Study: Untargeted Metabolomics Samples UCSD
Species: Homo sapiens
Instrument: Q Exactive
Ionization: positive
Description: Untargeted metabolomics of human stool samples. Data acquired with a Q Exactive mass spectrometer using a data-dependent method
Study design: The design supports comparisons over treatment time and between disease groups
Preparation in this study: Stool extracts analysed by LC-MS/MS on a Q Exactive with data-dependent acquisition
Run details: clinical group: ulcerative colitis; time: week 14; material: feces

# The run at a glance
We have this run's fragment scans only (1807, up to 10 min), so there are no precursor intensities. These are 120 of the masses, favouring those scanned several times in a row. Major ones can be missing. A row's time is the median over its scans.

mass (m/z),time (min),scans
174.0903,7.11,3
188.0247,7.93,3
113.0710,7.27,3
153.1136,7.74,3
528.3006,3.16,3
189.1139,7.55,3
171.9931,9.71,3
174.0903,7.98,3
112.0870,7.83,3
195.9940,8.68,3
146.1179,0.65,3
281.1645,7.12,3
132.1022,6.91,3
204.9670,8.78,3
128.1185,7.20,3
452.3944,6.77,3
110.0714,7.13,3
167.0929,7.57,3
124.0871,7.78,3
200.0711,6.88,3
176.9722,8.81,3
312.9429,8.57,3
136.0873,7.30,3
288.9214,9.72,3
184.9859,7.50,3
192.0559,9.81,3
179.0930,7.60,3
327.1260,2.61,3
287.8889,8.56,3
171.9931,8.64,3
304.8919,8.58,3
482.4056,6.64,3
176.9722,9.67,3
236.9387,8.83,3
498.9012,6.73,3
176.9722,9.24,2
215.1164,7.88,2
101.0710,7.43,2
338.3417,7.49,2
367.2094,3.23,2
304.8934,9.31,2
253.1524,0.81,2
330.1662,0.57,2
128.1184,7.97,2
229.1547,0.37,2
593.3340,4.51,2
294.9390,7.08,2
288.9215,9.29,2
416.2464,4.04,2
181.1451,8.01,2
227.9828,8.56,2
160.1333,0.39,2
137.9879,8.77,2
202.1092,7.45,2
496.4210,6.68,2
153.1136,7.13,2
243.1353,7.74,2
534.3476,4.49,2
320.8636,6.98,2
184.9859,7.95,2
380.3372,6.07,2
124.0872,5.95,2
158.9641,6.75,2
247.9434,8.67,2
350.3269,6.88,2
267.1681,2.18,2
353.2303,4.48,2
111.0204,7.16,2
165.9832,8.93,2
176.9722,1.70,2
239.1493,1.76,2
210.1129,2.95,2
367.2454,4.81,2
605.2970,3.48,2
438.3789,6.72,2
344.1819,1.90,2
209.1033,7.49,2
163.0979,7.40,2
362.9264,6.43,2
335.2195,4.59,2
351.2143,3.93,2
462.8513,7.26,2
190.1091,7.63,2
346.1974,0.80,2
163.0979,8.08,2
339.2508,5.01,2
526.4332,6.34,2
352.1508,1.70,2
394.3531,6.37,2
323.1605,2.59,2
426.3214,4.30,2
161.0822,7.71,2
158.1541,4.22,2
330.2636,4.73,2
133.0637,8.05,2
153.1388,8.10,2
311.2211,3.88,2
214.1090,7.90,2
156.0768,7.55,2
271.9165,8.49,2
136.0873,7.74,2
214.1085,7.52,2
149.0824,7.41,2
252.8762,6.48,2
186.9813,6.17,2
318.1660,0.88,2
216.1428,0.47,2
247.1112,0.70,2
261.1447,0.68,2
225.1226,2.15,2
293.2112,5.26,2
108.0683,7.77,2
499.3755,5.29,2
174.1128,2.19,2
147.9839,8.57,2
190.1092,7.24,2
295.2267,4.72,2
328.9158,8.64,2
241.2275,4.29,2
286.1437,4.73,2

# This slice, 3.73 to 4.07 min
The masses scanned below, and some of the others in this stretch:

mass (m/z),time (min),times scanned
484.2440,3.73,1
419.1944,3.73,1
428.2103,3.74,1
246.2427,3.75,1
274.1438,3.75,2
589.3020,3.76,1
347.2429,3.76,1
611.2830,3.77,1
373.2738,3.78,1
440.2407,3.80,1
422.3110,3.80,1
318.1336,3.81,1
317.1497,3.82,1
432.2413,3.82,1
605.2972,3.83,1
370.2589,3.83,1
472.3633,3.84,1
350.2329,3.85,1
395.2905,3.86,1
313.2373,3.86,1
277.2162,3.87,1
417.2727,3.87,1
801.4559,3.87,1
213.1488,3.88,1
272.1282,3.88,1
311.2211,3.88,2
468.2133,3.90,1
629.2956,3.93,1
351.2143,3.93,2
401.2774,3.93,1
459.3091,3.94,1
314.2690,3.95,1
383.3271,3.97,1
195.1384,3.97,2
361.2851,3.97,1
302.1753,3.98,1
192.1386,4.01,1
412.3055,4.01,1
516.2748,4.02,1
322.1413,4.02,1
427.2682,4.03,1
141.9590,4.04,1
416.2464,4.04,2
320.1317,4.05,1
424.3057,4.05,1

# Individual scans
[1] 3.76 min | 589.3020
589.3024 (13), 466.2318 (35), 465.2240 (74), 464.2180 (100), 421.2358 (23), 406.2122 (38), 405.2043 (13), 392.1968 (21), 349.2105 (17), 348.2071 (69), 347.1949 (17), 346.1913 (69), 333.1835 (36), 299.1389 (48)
C33H41N4O6+; most likely C33H40N4O6 as [M+H]+. No structure assigned.
Ranked candidates for C33H40N4O6 [M+H]+: CC=C1C(=CC2=NC(=Cc3[nH]c(CC4NC(=O)C(CC)=C4C)c(C)c3CCC(=O)O)C(CCC(=O)O)=C2C)NC(=O)C1C (in silico) (0.10); not listed (0.90)
Annotated peaks: 589.3024 = precursor; 464.2180 = C26H30N3O5+; 421.2358 = C25H31N3O3+•; 406.2122 = C24H28N3O3+; 405.2043 = C24H27N3O3+•; 392.1968 = C23H26N3O3+; 348.2071 = C22H26N3O+; 346.1913 = C22H24N3O+; 333.1835 = C21H23N3O+•; 299.1389 = C17H19N2O3+

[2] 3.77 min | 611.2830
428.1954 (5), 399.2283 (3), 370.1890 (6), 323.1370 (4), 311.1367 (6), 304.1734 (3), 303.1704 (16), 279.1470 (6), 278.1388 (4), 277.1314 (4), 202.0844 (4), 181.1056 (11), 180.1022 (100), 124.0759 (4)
Elutes with scan 1, and together they fit one molecule, C33H40N4O6, as [M+H]+ there and [M+Na]+ here. That would make the ion C33H40N4NaO6+.
Ranked candidates for C33H40N4O6 [M+Na]+: C=CC1=C(C)C(Cc2[nH]c(Cc3[nH]c(CC4NC(=O)C(C)=C4C=C)c(C)c3CCC(=O)O)c(CCC(=O)O)c2C)NC1=O (0.23); not listed (0.77)
Annotated peaks: 428.1954 = C24H27N3NaO3+; 370.1890 = C22H25N3NaO+; 303.1704 = C17H23N2O3+; 279.1470 = C16H20N2NaO+; 202.0844 = C10H13NNaO2+; 180.1022 = C10H14NO2+

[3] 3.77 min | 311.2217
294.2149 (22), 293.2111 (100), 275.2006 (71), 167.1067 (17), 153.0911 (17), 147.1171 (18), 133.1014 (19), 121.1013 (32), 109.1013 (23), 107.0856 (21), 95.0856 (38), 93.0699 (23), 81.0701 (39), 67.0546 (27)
Ion formula C18H31O4+; adduct and structure open. Likely class: Fatty Acyls.
Annotated peaks: 293.2111 = C18H29O3+ loss of H2O; 275.2006 = C18H27O2+ loss of 2 H2O; 167.1067 = C10H15O2+; 153.0911 = C9H13O2+; 147.1171 = C11H15+; 133.1014 = C10H13+; 121.1013 = C9H13+; 109.1013 = C8H13+; 107.0856 = C8H11+; 95.0856 = C7H11+; 93.0699 = C7H9+; 81.0701 = C6H9+; 67.0546 = C5H7+

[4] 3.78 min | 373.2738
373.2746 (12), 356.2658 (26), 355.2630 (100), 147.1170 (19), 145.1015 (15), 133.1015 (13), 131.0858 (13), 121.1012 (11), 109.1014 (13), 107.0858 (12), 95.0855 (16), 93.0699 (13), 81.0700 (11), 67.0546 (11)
Ion formula C24H37O3+; adduct and structure open.
Annotated peaks: 373.2746 = precursor; 355.2630 = C24H35O2+ loss of H2O; 147.1170 = C11H15+; 145.1015 = C11H13+; 133.1015 = C10H13+; 131.0858 = C10H11+; 121.1012 = C9H13+; 109.1014 = C8H13+; 107.0858 = C8H11+; 95.0855 = C7H11+; 93.0699 = C7H9+; 81.0700 = C6H9+; 67.0546 = C5H7+

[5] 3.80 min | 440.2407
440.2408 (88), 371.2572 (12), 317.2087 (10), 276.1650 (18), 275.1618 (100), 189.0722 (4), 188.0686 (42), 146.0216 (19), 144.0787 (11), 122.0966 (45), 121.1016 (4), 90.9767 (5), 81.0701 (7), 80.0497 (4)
Ion formula probably C24H35NNaO5+.
Annotated peaks: 440.2408 = precursor; 371.2572 = C24H35O3+ loss of NNaO2; 317.2087 = C18H30NaO3+; 275.1618 = C15H24NaO3+; 188.0686 = C9H11NNaO2+; 146.0216 = C6H5NNaO2+; 144.0787 = C8H11NNa+; 122.0966 = C8H12N+; 121.1016 = C9H13+; 81.0701 = C6H9+; 80.0497 = C5H6N+

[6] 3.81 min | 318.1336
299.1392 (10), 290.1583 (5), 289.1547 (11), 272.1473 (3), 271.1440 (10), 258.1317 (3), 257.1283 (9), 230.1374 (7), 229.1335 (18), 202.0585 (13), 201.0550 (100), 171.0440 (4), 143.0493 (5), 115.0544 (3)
Ion formula C17H20NO5+; adduct and structure open.
Annotated peaks: 201.0550 = C12H9O3+; 171.0440 = C11H7O2+; 143.0493 = C10H7O+

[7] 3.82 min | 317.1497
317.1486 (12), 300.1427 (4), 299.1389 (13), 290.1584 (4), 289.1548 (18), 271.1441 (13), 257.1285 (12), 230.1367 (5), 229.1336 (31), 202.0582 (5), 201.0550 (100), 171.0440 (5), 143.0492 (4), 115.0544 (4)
C17H21N2O4+; most likely C17H20N2O4 as [M+H]+. No structure assigned.
Annotated peaks: 317.1486 = precursor; 299.1389 = C17H19N2O3+ loss of H2O; 289.1548 = C16H21N2O3+ loss of CO; 271.1441 = C16H19N2O2+ loss of CH2O2; 257.1285 = C15H17N2O2+ loss of C2H4O2; 229.1336 = C14H17N2O+ loss of C3H4O3; 201.0550 = C12H9O3+; 171.0440 = C11H7O2+; 143.0492 = C10H7O+; 115.0544 = C9H7+

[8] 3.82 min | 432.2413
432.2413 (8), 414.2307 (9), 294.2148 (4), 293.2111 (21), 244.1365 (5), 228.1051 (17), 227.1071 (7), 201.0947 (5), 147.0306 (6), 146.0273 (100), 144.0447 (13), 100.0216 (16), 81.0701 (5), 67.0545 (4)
C21H38NO6S+; most likely C21H37NO6S as [M+H]+. No structure assigned.
Annotated peaks: 432.2413 = precursor; 414.2307 = C21H36NO5S+ loss of H2O; 293.2111 = C18H29O3+; 244.1365 = C12H22NO2S+; 228.1051 = C11H18NO2S+; 227.1071 = C15H15O2+; 201.0947 = C10H17O2S+; 146.0273 = C5H8NO2S+; 144.0447 = C9H6NO+; 100.0216 = C4H6NS+; 81.0701 = C6H9+; 67.0545 = C5H7+

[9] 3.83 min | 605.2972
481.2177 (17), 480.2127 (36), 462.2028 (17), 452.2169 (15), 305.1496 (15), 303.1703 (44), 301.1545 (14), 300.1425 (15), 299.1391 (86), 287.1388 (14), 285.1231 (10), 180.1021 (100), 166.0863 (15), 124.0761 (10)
C33H41N4O7+; most likely C33H40N4O7 as [M+H]+. No structure assigned.
Annotated peaks: 480.2127 = C26H30N3O6+; 462.2028 = C26H28N3O5+; 452.2169 = C25H30N3O5+; 305.1496 = C16H21N2O4+; 303.1703 = C17H23N2O3+; 301.1545 = C17H21N2O3+; 299.1391 = C17H19N2O3+; 287.1388 = C16H19N2O3+; 285.1231 = C16H17N2O3+; 180.1021 = C10H14NO2+; 166.0863 = C9H12NO2+; 124.0761 = C7H10NO+

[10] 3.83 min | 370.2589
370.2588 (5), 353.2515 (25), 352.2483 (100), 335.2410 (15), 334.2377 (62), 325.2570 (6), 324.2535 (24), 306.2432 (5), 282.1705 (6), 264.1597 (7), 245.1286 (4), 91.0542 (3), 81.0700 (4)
Ion formula C20H36NO5+; adduct and structure open.
Annotated peaks: 370.2588 = precursor; 352.2483 = C20H34NO4+ loss of H2O; 334.2377 = C20H32NO3+ loss of 2 H2O; 324.2535 = C19H34NO3+ loss of CH2O2; 306.2432 = C19H32NO2+ loss of CH2O2 + H2O; 282.1705 = C15H24NO4+ loss of C5H12O

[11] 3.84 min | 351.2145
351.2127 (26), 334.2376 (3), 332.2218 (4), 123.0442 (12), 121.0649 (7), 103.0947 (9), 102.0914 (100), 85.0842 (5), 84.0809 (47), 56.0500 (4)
By mass alone: 123.0442 C7H7O2+, 121.0649 C8H9O+, 102.0914 C5H12NO+, 84.0809 C5H10N+. Formula: undetermined. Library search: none.

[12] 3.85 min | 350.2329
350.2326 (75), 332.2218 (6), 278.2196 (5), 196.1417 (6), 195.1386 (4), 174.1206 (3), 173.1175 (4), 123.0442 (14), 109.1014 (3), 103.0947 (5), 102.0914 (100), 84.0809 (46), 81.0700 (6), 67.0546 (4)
Ion formula probably C20H32NO4+.
Annotated peaks: 350.2326 = precursor; 332.2218 = C20H30NO3+ loss of H2O; 173.1175 = C9H17O3+; 123.0442 = C7H7O2+; 102.0914 = C5H12NO+; 84.0809 = C5H10N+; 81.0700 = C6H9+; 67.0546 = C5H7+

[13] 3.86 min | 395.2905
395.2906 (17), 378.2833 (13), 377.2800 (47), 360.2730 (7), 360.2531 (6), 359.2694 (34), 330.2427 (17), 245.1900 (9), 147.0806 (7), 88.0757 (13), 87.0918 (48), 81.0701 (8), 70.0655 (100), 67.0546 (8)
C22H39N2O4+; most likely C22H38N2O4 as [M+H]+. No structure assigned.
Annotated peaks: 395.2906 = precursor; 377.2800 = C22H37N2O3+ loss of H2O; 360.2531 = C22H34NO3+ loss of H2O + NH3; 359.2694 = C22H35N2O2+ loss of 2 H2O; 330.2427 = C21H32NO2+; 245.1900 = C17H25O+; 147.0806 = C10H11O+; 88.0757 = C4H10NO+; 87.0918 = C4H11N2+; 81.0701 = C6H9+; 70.0655 = C4H8N+; 67.0546 = C5H7+

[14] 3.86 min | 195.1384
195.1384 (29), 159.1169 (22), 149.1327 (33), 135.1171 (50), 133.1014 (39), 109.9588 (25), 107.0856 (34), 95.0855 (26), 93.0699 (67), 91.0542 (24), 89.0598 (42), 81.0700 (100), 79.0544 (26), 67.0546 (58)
Ion formula C12H19O2+; adduct and structure open.
Annotated peaks: 195.1384 = precursor; 159.1169 = C12H15+ loss of 2 H2O; 149.1327 = C11H17+ loss of CH2O2; 135.1171 = C10H15+ loss of C2H4O2; 133.1014 = C10H13+ loss of C2H6O2; 107.0856 = C8H11+ loss of C4H8O2; 95.0855 = C7H11+; 93.0699 = C7H9+; 91.0542 = C7H7+; 81.0700 = C6H9+; 79.0544 = C6H7+; 67.0546 = C5H7+

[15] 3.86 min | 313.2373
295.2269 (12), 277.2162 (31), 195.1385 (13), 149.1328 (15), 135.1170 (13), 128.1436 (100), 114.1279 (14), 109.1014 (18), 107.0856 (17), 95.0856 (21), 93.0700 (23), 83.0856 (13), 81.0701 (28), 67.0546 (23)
C18H33O4+; most likely C18H32O4 as [M+H]+. No structure assigned.
Annotated peaks: 295.2269 = C18H31O3+ loss of H2O; 277.2162 = C18H29O2+ loss of 2 H2O; 195.1385 = C12H19O2+; 149.1328 = C11H17+; 135.1170 = C10H15+; 109.1014 = C8H13+; 107.0856 = C8H11+; 95.0856 = C7H11+; 93.0700 = C7H9+; 83.0856 = C6H11+; 81.0701 = C6H9+; 67.0546 = C5H7+

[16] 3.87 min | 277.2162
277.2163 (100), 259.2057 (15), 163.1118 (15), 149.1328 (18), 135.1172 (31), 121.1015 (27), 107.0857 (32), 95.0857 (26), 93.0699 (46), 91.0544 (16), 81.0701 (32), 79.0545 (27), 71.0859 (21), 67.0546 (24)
Appears at about the same time as scan 15, and together they fit one molecule, C18H32O4, as [M+H]+ there and [M+H-2H2O]+ here. That would make the ion C18H29O2+.
Annotated peaks: 277.2163 = precursor; 259.2057 = C18H27O+ loss of H2O; 163.1118 = C11H15O+; 149.1328 = C11H17+; 135.1172 = C10H15+; 121.1015 = C9H13+; 107.0857 = C8H11+; 95.0857 = C7H11+; 93.0699 = C7H9+; 91.0544 = C7H7+; 81.0701 = C6H9+; 79.0545 = C6H7+; 71.0859 = C5H11+; 67.0546 = C5H7+

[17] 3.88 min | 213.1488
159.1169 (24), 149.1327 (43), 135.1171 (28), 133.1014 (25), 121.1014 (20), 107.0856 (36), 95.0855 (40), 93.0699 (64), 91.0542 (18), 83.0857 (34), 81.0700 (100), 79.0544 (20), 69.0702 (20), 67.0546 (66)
Ion formula C12H21O3+; adduct and structure open.
Annotated peaks: 159.1169 = C12H15+ loss of 3 H2O; 149.1327 = C11H17+ loss of CH2O2 + H2O; 135.1171 = C10H15+ loss of C2H6O3; 133.1014 = C10H13+; 121.1014 = C9H13+ loss of C3H8O3; 107.0856 = C8H11+; 95.0855 = C7H11+; 93.0699 = C7H9+; 91.0542 = C7H7+; 83.0857 = C6H11+; 81.0700 = C6H9+; 79.0544 = C6H7+; 69.0702 = C5H9+; 67.0546 = C5H7+

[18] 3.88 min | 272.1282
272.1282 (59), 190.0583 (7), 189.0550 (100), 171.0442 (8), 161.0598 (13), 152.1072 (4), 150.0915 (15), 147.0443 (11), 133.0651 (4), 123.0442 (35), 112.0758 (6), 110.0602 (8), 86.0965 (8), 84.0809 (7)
C16H18NO3+; most likely C16H17NO3 as [M+H]+. No structure assigned.
Ranked candidates for C16H17NO3 [M+H]+: O=C(C=CC=Cc1ccc(O)c(O)c1)N1C=CCCC1 (in silico) (0.15); not listed (0.85)
Annotated peaks: 272.1282 = precursor; 189.0550 = C11H9O3+ loss of C5H9N; 171.0442 = C11H7O2+; 161.0598 = C10H9O2+; 152.1072 = C9H14NO+; 150.0915 = C9H12NO+; 147.0443 = C9H7O2+; 133.0651 = C9H9O+; 123.0442 = C7H7O2+; 112.0758 = C6H10NO+; 110.0602 = C6H8NO+; 86.0965 = C5H12N+; 84.0809 = C5H10N+

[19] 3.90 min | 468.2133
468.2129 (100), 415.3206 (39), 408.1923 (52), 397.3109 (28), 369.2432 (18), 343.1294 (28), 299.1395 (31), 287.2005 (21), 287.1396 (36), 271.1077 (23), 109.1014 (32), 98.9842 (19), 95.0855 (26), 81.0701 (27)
C25H30N3O6+; most likely C25H29N3O6 as [M+H]+. No structure assigned. This scan alone may not settle the call.
Annotated peaks: 468.2129 = precursor; 408.1923 = C23H26N3O4+ loss of C2H4O2; 343.1294 = C18H19N2O5+; 299.1395 = C17H19N2O3+; 287.2005 = C19H27O2+; 287.1396 = C16H19N2O3+; 271.1077 = C15H15N2O3+; 109.1014 = C8H13+; 95.0855 = C7H11+; 81.0701 = C6H9+

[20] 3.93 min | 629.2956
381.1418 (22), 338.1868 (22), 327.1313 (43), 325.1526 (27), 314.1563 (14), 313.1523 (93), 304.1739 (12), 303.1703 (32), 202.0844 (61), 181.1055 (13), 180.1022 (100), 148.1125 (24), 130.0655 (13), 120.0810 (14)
C33H42N4NaO7+; most likely C33H42N4O7 as [M+Na]+. No structure assigned.
Annotated peaks: 338.1868 = C20H24N3O2+; 325.1526 = C17H22N2NaO3+; 303.1703 = C17H23N2O3+; 202.0844 = C10H13NNaO2+; 180.1022 = C10H14NO2+; 148.1125 = C10H14N+; 130.0655 = C9H8N+; 120.0810 = C8H10N+

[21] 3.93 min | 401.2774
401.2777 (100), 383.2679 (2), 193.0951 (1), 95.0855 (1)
Ion formula C22H38N2NaO3+; adduct and structure open.
Ranked candidates for C22H38N2O3 [M+Na]+: CC(=O)NC1CCC2(C)CCC(C(C)C(=O)NC3CCCC3)C(O)C2C1C (0.19); CC(=O)NC1CCC2(C)CCC(C(C)C(=O)N3CCCCC3)C(O)C2C1C (0.12); CC(C)NC(=O)C(C)C1CCC2(C)CCC(NC(=O)C3CC3)C(C)C2C1O (0.10); CC1(C)CC2(CC(C)(C)N1)OC1(C=CCC(O)CCCCCCC1)NC2=O (in silico) (0.09); not listed (0.50)
Annotated peaks: 401.2777 = precursor; 383.2679 = C22H36N2NaO2+ loss of H2O; 193.0951 = C8H14N2NaO2+; 95.0855 = C7H11+

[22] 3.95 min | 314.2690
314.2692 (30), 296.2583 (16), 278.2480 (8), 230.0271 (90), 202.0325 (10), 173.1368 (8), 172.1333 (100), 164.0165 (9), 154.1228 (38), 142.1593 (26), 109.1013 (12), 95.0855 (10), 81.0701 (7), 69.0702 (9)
Ion formula C18H36NO3+; adduct and structure open.
Annotated peaks: 314.2692 = precursor; 296.2583 = C18H34NO2+ loss of H2O; 278.2480 = C18H32NO+ loss of 2 H2O; 172.1333 = C9H18NO2+; 154.1228 = C9H16NO+; 142.1593 = C9H20N+; 109.1013 = C8H13+; 95.0855 = C7H11+; 81.0701 = C6H9+; 69.0702 = C5H9+

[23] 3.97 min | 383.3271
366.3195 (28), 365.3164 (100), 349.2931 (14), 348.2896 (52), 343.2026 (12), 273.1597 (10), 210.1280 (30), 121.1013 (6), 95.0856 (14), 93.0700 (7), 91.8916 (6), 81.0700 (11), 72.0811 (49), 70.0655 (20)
C22H43N2O3+; most likely C22H42N2O3 as [M+H]+. No structure assigned.
Annotated peaks: 365.3164 = C22H41N2O2+ loss of H2O; 348.2896 = C22H38NO2+ loss of H2O + NH3; 121.1013 = C9H13+; 95.0856 = C7H11+; 93.0700 = C7H9+; 81.0700 = C6H9+; 72.0811 = C4H10N+; 70.0655 = C4H8N+

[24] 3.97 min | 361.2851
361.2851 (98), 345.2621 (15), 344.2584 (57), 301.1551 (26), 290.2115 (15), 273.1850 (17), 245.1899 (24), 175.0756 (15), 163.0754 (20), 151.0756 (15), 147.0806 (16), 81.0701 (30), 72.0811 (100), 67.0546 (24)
Ion formula C22H37N2O2+; adduct and structure open.
Annotated peaks: 361.2851 = precursor; 344.2584 = C22H34NO2+ loss of NH3; 290.2115 = C18H28NO2+ loss of C4H9N; 273.1850 = C18H25O2+ loss of C4H12N2; 245.1899 = C17H25O+; 175.0756 = C11H11O2+; 163.0754 = C10H11O2+; 151.0756 = C9H11O2+; 147.0806 = C10H11O+; 81.0701 = C6H9+; 72.0811 = C4H10N+; 67.0546 = C5H7+

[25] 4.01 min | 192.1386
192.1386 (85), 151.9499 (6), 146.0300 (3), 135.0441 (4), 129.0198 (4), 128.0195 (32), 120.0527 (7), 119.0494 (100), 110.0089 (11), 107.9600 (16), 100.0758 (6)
Ion formula C12H18NO+; adduct and structure open.
Annotated peaks: 192.1386 = precursor; 119.0494 = C8H7O+ loss of C4H11N; 100.0758 = C5H10NO+ loss of C7H8

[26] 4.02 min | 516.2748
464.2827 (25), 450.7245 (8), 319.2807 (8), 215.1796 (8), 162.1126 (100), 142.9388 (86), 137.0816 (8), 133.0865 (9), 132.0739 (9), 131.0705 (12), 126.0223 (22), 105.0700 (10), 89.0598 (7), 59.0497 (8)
By mass alone: 162.1126 C7H16NO3+, 133.0865 C6H13O3+, 131.0705 C6H11O3+, 105.0700 C8H9+, 89.0598 C4H9O2+, 59.0497 C3H7O+. Formula: undetermined. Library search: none.

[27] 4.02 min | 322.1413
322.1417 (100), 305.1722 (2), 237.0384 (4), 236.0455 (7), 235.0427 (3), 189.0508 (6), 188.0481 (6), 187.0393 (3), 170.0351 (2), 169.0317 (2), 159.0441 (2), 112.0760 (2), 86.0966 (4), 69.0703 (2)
C18H21NNaO3+; most likely C18H21NO3 as [M+Na]+. No structure assigned.
Annotated peaks: 322.1417 = precursor; 236.0455 = C13H9NaO3+•; 188.0481 = C12H7NNa+; 187.0393 = C11H7O3+; 159.0441 = C10H7O2+; 112.0760 = C6H10NO+; 86.0966 = C5H12N+; 69.0703 = C5H9+

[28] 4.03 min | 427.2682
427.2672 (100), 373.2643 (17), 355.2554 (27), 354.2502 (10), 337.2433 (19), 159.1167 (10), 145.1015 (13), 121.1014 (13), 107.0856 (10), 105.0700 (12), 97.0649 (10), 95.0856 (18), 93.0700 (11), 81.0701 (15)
By mass alone: 159.1167 C12H15+, 145.1015 C11H13+, 121.1014 C9H13+, 107.0856 C8H11+, 105.0700 C8H9+, 97.0649 C6H9O+, 95.0856 C7H11+, 93.0700 C7H9+, 81.0701 C6H9+. Formula: undetermined. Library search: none.

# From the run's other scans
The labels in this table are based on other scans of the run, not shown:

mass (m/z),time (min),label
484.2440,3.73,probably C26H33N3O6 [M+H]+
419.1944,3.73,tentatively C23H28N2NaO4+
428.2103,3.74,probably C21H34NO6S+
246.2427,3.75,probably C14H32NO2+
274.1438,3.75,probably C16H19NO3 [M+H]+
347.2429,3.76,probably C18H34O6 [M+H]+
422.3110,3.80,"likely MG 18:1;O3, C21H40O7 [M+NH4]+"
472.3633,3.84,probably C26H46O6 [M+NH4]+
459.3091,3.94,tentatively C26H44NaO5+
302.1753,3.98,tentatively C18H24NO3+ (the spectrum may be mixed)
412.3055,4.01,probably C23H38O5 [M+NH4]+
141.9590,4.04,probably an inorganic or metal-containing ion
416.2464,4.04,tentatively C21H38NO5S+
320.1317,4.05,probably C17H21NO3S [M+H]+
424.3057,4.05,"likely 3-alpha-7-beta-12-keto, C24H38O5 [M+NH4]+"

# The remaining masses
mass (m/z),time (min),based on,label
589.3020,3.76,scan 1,probably C33H40N4O6 [M+H]+
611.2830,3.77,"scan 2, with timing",probably [M+Na]+ of the molecule that gives 589.3020 (C33H40N4O6)
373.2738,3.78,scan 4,C24H37O3+
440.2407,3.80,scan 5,tentatively C24H35NNaO5+
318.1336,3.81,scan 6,C17H20NO5+
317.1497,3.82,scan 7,probably C17H20N2O4 [M+H]+
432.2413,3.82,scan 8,probably C21H37NO6S [M+H]+
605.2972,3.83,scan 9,probably C33H40N4O7 [M+H]+
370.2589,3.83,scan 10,C20H36NO5+
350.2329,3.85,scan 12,tentatively C20H32NO4+
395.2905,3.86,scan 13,probably C22H38N2O4 [M+H]+
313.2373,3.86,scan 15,probably C18H32O4 [M+H]+
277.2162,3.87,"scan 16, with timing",probably [M+H-2H2O]+ of the molecule that gives 313.2373 (C18H32O4)
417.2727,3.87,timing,probably [M+Na]+ of the molecule that gives 395.2905 (C22H38N2O4)
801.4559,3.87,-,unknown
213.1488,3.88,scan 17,C12H21O3+
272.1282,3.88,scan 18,probably C16H17NO3 [M+H]+
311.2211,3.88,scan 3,C18H31O4+
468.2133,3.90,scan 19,probably C25H29N3O6 [M+H]+
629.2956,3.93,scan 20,probably C33H42N4O7 [M+Na]+
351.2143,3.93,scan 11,unknown
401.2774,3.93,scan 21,C22H38N2NaO3+
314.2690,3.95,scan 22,C18H36NO3+
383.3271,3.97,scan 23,probably C22H42N2O3 [M+H]+
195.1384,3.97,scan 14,C12H19O2+
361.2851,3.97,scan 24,C22H37N2O2+
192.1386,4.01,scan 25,C12H18NO+
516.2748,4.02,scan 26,unknown
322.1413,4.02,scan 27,probably C18H21NO3 [M+Na]+
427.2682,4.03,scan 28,unknown

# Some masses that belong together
- At 3.76 min, 2 masses probably come from one molecule, C33H40N4O6: 589.3020 [M+H]+ and 611.2830 [M+Na]+.
- At 3.86 min, 2 masses probably come from one molecule, C22H38N2O4: 395.2905 [M+H]+ and 417.2727 [M+Na]+.
- At 3.86 min, 2 masses probably come from one molecule, C18H32O4: 313.2373 [M+H]+ and 277.2162 [M+H-2H2O]+.